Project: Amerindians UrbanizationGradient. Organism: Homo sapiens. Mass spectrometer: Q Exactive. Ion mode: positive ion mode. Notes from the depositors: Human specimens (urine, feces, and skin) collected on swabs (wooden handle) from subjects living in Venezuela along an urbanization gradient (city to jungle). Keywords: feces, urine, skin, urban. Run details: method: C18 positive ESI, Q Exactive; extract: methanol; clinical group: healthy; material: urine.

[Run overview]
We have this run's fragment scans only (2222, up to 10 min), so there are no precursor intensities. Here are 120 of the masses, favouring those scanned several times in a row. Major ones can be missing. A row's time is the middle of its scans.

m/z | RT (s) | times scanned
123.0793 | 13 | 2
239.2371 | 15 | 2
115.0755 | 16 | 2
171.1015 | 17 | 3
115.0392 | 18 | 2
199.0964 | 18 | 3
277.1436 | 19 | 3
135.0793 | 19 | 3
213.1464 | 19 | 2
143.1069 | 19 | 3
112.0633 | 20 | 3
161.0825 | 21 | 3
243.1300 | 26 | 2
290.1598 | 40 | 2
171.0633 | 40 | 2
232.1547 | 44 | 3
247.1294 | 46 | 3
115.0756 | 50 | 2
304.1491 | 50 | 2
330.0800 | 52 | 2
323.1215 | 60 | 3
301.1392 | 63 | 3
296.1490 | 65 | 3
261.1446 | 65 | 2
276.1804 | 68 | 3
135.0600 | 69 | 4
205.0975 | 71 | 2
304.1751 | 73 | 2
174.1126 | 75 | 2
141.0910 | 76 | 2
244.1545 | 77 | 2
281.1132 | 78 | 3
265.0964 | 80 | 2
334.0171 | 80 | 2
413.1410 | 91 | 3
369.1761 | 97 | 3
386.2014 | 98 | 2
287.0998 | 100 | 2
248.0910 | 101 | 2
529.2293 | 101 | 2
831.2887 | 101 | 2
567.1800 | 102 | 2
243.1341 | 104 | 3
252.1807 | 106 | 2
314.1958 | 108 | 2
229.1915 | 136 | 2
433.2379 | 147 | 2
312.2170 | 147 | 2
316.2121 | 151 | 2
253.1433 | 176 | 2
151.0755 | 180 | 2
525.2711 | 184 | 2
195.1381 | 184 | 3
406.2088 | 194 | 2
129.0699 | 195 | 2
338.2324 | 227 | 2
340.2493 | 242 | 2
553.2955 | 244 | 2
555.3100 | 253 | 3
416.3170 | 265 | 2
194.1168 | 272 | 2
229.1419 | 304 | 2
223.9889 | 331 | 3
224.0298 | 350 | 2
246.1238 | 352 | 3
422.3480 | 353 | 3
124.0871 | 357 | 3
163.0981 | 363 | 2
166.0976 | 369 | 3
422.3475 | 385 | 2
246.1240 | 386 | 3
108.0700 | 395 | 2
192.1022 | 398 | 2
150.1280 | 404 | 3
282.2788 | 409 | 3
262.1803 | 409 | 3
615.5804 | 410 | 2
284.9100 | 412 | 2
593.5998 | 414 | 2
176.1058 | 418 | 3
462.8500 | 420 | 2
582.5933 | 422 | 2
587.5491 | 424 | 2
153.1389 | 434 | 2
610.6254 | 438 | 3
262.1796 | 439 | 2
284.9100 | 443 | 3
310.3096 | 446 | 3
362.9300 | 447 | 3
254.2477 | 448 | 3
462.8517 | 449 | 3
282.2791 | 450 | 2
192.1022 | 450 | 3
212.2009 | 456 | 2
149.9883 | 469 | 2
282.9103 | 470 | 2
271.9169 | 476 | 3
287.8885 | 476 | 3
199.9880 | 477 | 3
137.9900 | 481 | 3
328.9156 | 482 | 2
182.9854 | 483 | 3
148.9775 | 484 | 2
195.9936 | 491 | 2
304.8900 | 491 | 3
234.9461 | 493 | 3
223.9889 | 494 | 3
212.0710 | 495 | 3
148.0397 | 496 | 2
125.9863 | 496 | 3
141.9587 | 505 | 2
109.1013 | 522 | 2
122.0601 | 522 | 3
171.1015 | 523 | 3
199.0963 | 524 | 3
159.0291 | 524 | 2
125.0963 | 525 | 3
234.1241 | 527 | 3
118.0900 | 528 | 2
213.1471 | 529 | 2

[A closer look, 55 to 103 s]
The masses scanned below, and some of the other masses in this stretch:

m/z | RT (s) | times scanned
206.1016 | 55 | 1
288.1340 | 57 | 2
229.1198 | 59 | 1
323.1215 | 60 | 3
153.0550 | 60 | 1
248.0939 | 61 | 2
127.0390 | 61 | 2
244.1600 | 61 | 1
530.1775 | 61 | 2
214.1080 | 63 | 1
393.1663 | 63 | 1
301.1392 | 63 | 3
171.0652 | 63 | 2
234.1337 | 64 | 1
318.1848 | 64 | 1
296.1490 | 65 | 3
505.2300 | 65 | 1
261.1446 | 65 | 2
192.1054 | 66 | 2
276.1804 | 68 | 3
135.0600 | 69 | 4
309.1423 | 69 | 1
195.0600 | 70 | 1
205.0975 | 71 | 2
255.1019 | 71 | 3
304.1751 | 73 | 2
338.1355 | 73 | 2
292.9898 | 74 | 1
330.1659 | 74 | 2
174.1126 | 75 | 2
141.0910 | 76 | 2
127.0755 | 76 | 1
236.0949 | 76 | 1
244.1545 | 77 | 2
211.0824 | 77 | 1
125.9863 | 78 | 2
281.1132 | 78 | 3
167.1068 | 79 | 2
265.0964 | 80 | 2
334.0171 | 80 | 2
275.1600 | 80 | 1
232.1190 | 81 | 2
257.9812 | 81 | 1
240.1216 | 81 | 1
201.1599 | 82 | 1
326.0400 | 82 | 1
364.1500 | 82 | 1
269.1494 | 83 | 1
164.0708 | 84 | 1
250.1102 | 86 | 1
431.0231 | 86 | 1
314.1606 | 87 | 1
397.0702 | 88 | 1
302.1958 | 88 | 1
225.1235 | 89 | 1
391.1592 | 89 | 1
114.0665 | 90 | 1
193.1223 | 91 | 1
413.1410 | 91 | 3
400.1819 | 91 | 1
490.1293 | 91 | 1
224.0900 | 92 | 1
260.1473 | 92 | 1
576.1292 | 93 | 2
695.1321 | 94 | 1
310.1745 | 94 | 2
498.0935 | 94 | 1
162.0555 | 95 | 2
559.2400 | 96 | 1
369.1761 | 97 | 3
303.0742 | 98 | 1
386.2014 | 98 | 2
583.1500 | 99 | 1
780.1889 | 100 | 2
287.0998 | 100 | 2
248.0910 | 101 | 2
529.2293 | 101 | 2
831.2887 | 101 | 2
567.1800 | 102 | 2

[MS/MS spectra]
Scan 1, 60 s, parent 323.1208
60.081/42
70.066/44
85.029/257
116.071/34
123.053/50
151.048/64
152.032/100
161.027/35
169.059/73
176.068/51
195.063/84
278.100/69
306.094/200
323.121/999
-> Ion C13H20N2NaO6+, likely [M+Na]+ of C13H20N2O6; structure open. Confidence 0.83. Likely class: Carboxylic acids and derivatives. This scan alone may not settle the call.

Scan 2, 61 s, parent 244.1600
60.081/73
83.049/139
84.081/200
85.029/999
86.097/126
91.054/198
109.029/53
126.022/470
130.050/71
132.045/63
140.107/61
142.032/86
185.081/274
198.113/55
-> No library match. No confident formula. Low-mass fragments fit 60.081 C3H10N+.

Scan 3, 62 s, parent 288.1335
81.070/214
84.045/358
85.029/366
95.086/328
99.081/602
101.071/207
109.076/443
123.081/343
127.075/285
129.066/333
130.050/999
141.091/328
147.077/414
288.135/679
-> Best ion formula, uncertain: C15H18N3O3+. Confidence 0.64.

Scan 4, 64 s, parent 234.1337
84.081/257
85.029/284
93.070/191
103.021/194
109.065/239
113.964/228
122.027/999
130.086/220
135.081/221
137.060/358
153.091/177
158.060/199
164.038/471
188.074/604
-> The ion is C10H20NO5+. This scan alone may not settle the call. Confidence 0.92.

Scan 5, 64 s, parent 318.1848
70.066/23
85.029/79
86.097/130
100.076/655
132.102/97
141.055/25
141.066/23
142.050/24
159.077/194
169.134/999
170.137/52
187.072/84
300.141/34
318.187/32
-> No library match. Tentative formulas, best first: C14H28N3O3S+, score 0.32. Low-mass fragments fit 169.134 C9H17N2O+, 159.077 C6H11N2O3+, 132.102 C6H14NO2+, 100.076 C5H10NO+, 86.097 C5H12N+.

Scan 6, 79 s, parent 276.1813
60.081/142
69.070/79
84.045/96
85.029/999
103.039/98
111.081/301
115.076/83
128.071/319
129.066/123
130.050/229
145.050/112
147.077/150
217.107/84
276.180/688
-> Fragments: 145.050 C6H9O4+, 130.050 C5H8NO3+, 128.071 C6H10NO2+, 111.081 C7H11O+, 85.029 C4H5O2+, 60.081 C3H10N+. Level 3: CAR 6:0;O | C13H25NO5 | [M+H]+.

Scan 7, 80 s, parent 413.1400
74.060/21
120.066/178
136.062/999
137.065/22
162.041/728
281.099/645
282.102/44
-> Neutral formula C15H20N6O8 ([M+H]+); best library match N6-Threonylcarbamoyladenosine, SMILES CC(O)C(NC(=O)Nc1ncnc2c1ncn2C1OC(CO)C(O)C1O)C(=O)O. (Nucleosides, nucleotides, and analogues > Purine nucleosides)

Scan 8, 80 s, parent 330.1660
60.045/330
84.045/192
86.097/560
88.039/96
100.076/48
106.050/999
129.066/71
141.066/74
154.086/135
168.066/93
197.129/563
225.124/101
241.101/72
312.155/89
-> Assigned product ions: 197.129 C10H17N2O2+, 106.050 C3H8NO3+. The ion is C14H24N3O6+. Confidence 1.00. Likely class: Carboxylic acids and derivatives.
Structure candidates, most likely first: Glu-Leu-Ser, CC(C)CC(NC(=O)C(N)CCC(=O)O)C(=O)NC(CO)C(=O)O as [M+H-H2O]+ 0.12; CC(C)CC(NC(=O)C1CCC(=O)N1)C(=O)NC(CO)C(=O)O as [M+H]+ (in silico) 0.07; Glu-Ile-Ser, CCC(C)C(NC(=O)C(N)CCC(=O)O)C(=O)NC(CO)C(=O)O as [M+H-H2O]+ 0.04; other 0.77

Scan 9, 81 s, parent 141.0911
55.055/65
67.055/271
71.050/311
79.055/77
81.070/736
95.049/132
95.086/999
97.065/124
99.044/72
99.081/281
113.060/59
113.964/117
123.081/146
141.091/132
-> Assigned product ions: 123.081 C8H11O+, 99.081 C6H11O+, 95.086 C7H11+, 81.070 C6H9+, 71.050 C4H7O+, 67.055 C5H7+. The ion is C8H13O2+. Confidence 1.00.

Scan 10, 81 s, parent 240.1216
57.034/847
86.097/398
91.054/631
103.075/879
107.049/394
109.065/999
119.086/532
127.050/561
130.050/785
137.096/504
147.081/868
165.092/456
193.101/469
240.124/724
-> Ion C12H18NO4+, likely [M+H]+ of C12H17NO4; structure open. Confidence 0.80.

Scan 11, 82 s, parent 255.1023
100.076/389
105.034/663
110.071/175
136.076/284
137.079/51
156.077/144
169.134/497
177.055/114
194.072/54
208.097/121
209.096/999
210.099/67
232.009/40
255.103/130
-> Assigned ions: 209.096 C15H13O+, 105.034 C7H5O+. [M+H]+ of C16H14O3: Ketoprofen, CC(C(=O)O)c1cccc(C(=O)c2ccccc2)c1. Confidence 0.92. Likely class: Benzene and substituted derivatives.
Structure candidates for C16H14O3 [M+H]+, most likely first: Ketoprofen, CC(C(=O)O)c1cccc(C(=O)c2ccccc2)c1 0.92; other 0.08

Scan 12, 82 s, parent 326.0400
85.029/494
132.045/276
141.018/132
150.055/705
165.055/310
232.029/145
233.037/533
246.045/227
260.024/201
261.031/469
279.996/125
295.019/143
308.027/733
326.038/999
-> Assigned product ions: 308.027 C11H10N5O2S2+, 150.055 C8H8NO2+, 85.029 C4H5O2+. [M+H]+ of C11H11N5O3S2, probably Urothion, CSc1c(C(O)CO)sc2nc3nc(N)[nH]c(=O)c3nc12. Confidence 0.76.
Structure candidates for C11H11N5O3S2 [M+H]+, most likely first: Urothion, CSc1c(C(O)CO)sc2nc3nc(N)[nH]c(=O)c3nc12 0.76; other 0.24

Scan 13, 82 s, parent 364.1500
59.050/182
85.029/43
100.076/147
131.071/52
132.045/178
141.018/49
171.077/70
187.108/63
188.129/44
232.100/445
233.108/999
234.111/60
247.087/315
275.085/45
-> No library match. Tentative formulas, best first: C17H22N3O6+, score 0.67. Top candidate: [M+H]+ of C17H21N3O6. Low-mass fragments fit 131.071 C6H11O3+, 100.076 C5H10NO+, 59.050 C3H7O+.

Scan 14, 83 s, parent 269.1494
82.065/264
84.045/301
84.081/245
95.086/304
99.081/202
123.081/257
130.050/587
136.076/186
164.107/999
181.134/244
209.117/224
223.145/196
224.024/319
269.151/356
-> Ion C13H21N2O4+, likely [M+H]+ of C13H20N2O4; structure open. Confidence 0.84. Likely class: Carboxylic acids and derivatives.

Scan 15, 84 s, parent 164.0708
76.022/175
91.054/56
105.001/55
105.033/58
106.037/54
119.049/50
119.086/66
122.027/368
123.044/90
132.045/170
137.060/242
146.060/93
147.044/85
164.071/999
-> Peaks explained: 146.060 C9H8NO+, 137.060 C8H9O2+, 132.045 C8H6NO+, 123.044 C7H7O2+. The ion is C9H10NO2+. Possibly formed in the source. Confidence 0.98.

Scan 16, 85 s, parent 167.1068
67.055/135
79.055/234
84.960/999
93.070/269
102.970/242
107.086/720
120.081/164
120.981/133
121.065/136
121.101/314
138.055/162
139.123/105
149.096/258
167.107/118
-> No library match. No confident formula. Neutral losses: H2O to 149.096, CH2O2 to 121.101, C2H6O to 121.065, C2H4O2 to 107.086. Low-mass fragments fit 149.096 C10H13O+, 121.101 C9H13+, 107.086 C8H11+, 93.070 C7H9+, 79.055 C6H7+.

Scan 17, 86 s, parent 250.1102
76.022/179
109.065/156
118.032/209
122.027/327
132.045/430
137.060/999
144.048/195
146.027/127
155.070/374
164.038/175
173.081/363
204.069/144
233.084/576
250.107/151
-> Best ion formula, uncertain: C10H20NO4S+. Confidence 0.81.

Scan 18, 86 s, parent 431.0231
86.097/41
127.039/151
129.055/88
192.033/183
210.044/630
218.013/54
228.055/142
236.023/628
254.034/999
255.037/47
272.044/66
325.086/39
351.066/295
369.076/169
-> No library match. Tentative formulas, best first: C15H15N2O9S2+, score 0.08. Neutral losses: SO3 to 351.066. Low-mass fragments fit 129.055 C6H9O3+.

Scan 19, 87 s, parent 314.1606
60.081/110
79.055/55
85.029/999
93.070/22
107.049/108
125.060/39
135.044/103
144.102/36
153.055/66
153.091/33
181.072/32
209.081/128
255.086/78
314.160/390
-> Ion C15H24NO6+, likely [M+H]+ of C15H23NO6; structure open. Confidence 0.94. Likely class: Fatty Acyls.

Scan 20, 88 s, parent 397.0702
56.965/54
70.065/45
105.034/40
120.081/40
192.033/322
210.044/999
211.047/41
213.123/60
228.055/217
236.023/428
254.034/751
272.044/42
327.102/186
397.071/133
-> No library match. Tentative formulas, best first: C16H17N2O8S+, score 0.75. Top candidate: [M+H]+ of C16H16N2O8S. If C16H17N2O8S+: assigned ions: 254.034 C7H12NO7S+, 210.044 C6H12NO5S+.

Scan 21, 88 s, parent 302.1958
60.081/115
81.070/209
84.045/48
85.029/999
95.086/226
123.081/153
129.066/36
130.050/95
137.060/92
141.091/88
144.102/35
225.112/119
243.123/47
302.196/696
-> Fragment formulas: 225.112 C12H17O4+, 123.081 C8H11O+, 95.086 C7H11+, 85.029 C4H5O2+, 81.070 C6H9+, 60.081 C3H10N+. Lipid: CAR 8:1;O (C15H27NO5, [M+H]+). The places of the oxygens and of any double bond are not determined.

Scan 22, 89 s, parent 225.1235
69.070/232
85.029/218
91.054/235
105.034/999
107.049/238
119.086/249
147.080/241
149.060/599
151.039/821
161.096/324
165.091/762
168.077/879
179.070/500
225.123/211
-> Fragment formulas: 165.091 C10H13O2+, 151.039 C8H7O3+, 105.034 C7H5O+. Best ion formula, uncertain: C11H17N2O3+. Confidence 0.83.

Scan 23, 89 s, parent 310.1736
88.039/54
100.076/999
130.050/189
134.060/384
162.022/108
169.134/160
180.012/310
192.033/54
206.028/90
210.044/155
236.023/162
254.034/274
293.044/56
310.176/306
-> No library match. No confident formula. Low-mass fragments fit 169.134 C9H17N2O+, 130.050 C5H8NO3+, 100.076 C5H10NO+, 88.039 C3H6NO2+.

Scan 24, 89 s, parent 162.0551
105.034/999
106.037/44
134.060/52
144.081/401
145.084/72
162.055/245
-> The ion is C9H8NO2+. This scan alone may not settle the call. Confidence 0.98.

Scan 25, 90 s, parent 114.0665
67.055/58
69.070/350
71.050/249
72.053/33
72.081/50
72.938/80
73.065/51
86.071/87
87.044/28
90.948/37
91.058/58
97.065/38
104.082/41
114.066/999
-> Best ion formula, uncertain: C4H8N3O+. The call may need more than this one scan.

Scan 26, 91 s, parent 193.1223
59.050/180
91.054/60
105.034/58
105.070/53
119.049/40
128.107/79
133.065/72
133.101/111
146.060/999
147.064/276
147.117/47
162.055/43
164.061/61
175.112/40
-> Peaks explained: 133.101 C10H13+, 133.065 C9H9O+, 91.054 C7H7+, 59.050 C3H7O+. Best ion formula, uncertain: C12H17O2+. Some main peaks are unassigned, so the spectrum may be mixed.

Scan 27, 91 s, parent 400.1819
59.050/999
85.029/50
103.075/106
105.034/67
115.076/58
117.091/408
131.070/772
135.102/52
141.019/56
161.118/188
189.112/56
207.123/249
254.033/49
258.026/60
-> Assigned ions: 207.123 C9H19O5+, 161.118 C8H17O3+, 131.070 C6H11O3+, 117.091 C6H13O2+, 103.075 C5H11O2+, 59.050 C3H7O+. Ion C15H30NO11+, likely [M+NH4]+ of C15H26O11; structure open. Confidence 0.97. Likely class: Organooxygen compounds.

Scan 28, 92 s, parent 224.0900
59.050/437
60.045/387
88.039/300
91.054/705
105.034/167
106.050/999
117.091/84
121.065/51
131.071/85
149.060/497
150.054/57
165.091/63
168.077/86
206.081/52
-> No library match. No confident formula. Low-mass fragments fit 106.050 C3H8NO3+, 91.054 C7H7+, 88.039 C3H6NO2+, 60.045 C2H6NO+, 59.050 C3H7O+. Commonly read as 91.054 (benzyl or tropylium), though other structures fit.

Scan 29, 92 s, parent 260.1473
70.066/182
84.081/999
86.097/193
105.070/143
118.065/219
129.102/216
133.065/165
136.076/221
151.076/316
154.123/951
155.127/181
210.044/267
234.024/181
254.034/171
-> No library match. No confident formula. Low-mass fragments fit 129.102 C6H13N2O+, 118.065 C8H8N+, 86.097 C5H12N+, 84.081 C5H10N+, 70.066 C4H8N+. Commonly read as 86.097 (leucine or isoleucine immonium), 84.081 (lysine or pipecolate immonium), 70.066 (proline immonium), though other structures fit.

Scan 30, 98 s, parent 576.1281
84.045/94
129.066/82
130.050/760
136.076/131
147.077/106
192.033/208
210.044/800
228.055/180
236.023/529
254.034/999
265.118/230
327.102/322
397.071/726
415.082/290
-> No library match. No confident formula. Low-mass fragments fit 147.077 C5H11N2O3+, 136.076 C8H10NO+, 130.050 C5H8NO3+, 129.066 C5H9N2O2+, 84.045 C4H6NO+.

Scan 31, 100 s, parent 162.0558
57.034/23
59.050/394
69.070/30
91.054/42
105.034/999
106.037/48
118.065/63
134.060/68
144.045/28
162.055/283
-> The ion is C9H8NO2+. Confidence 0.99.

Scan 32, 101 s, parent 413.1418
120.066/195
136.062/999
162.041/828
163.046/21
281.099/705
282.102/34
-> Characteristic ions: 136.062 protonated adenine. [M+H]+ of N6-Threonylcarbamoyladenosine (C15H20N6O8); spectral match. CC(O)C(NC(=O)Nc1ncnc2c1ncn2C1OC(CO)C(O)C1O)C(=O)O. Belongs to Nucleosides, nucleotides, and analogues > Purine nucleosides.

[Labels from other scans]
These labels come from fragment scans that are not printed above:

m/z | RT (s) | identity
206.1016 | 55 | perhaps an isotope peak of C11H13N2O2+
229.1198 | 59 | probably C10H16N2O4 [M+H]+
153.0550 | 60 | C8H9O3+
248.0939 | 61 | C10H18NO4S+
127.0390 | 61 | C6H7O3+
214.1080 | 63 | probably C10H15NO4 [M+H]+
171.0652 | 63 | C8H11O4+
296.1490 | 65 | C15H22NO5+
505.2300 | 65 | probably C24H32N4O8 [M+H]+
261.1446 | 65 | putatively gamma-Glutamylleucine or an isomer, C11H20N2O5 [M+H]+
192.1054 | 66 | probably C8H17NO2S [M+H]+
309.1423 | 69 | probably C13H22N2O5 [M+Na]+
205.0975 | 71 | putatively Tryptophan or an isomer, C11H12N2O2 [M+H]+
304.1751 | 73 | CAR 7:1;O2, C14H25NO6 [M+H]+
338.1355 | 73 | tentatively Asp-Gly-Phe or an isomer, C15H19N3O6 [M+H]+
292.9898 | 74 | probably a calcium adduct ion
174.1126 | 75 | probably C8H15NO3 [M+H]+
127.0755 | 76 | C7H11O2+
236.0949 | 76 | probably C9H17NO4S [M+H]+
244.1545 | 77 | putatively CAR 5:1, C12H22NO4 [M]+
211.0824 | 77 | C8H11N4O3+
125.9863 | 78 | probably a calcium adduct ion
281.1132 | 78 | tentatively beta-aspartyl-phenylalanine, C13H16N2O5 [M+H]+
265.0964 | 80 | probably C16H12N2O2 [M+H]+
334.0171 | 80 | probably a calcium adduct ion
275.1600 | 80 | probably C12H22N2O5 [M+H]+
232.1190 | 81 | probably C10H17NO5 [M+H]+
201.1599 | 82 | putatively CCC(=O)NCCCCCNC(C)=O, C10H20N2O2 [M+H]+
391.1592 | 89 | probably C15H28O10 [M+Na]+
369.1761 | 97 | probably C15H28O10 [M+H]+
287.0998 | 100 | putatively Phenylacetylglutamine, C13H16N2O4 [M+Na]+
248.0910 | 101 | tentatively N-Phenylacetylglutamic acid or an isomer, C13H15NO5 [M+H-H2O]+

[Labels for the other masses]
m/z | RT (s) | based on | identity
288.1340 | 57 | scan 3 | tentatively C15H18N3O3+
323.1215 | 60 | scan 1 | probably C13H20N2O6 [M+Na]+
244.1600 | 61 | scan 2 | unknown
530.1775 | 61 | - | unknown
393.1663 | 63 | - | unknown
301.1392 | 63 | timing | probably [M+H]+ of the molecule that gives 323.1215 (C13H20N2O6)
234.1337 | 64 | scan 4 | probably C10H20NO5+
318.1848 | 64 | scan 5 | unknown
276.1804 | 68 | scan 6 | CAR 6:0;O, C13H25NO5 [M+H]+
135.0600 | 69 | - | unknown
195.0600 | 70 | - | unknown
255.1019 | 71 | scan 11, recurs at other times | Ketoprofen, C16H14O3 [M+H]+ (perhaps background, or a peak's tail)
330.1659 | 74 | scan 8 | C14H24N3O6+
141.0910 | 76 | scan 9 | C8H13O2+
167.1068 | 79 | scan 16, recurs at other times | unknown (perhaps background, or a peak's tail)
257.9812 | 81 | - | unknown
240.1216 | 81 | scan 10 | probably C12H17NO4 [M+H]+
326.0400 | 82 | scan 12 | likely Urothion, C11H11N5O3S2 [M+H]+
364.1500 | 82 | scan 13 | unknown
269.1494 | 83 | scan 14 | probably C13H20N2O4 [M+H]+
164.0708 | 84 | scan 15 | C9H10NO2+
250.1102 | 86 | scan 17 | tentatively C10H20NO4S+
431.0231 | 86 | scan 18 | unknown
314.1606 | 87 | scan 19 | probably C15H23NO6 [M+H]+
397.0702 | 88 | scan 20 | unknown
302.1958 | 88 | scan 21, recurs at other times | CAR 8:1;O, C15H27NO5 [M+H]+ (perhaps background, or a peak's tail)
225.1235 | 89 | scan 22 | tentatively C11H17N2O3+
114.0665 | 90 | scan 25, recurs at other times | tentatively C4H8N3O+ (perhaps background, or a peak's tail)
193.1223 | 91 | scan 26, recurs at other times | tentatively C12H17O2+ (the spectrum may be mixed) (perhaps background, or a peak's tail)
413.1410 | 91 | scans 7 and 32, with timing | putatively N6-Threonylcarbamoyladenosine, C15H20N6O8 [M+H]+, though it may just be [M+2Na-H]+ of the molecule that gives 391.1592 (C15H28O10)
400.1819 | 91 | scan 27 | probably C15H26O11 [M+NH4]+
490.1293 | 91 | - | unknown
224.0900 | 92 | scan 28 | unknown
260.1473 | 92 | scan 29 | unknown
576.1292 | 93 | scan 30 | unknown
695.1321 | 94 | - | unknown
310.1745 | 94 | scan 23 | unknown
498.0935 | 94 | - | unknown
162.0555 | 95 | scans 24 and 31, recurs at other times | probably C9H8NO2+ (perhaps background, or a peak's tail)
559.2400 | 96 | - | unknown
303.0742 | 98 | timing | probably [M+K]+ of the molecule that gives 287.0998 (putatively Phenylacetylglutamine)
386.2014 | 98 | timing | probably [M+NH4]+ of the molecule that gives 369.1761 (C15H28O10)
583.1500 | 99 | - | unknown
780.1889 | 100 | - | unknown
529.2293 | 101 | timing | probably [2M+H]+ of the molecule that gives 287.0998 (putatively Phenylacetylglutamine)
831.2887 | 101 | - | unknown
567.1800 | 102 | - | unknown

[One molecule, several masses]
- At 60 s, 2 masses probably come from one molecule, C13H20N2O6: 323.1215 [M+Na]+ and 301.1392 [M+H]+.
- At 97 s, 2 masses probably come from one molecule, C15H28O10: 369.1761 [M+H]+ and 386.2014 [M+NH4]+.
- At 100 s, 3 masses probably come from one molecule, putatively Phenylacetylglutamine (C13H16N2O4): 287.0998 [M+Na]+, 303.0742 [M+K]+ and 529.2293 [2M+H]+.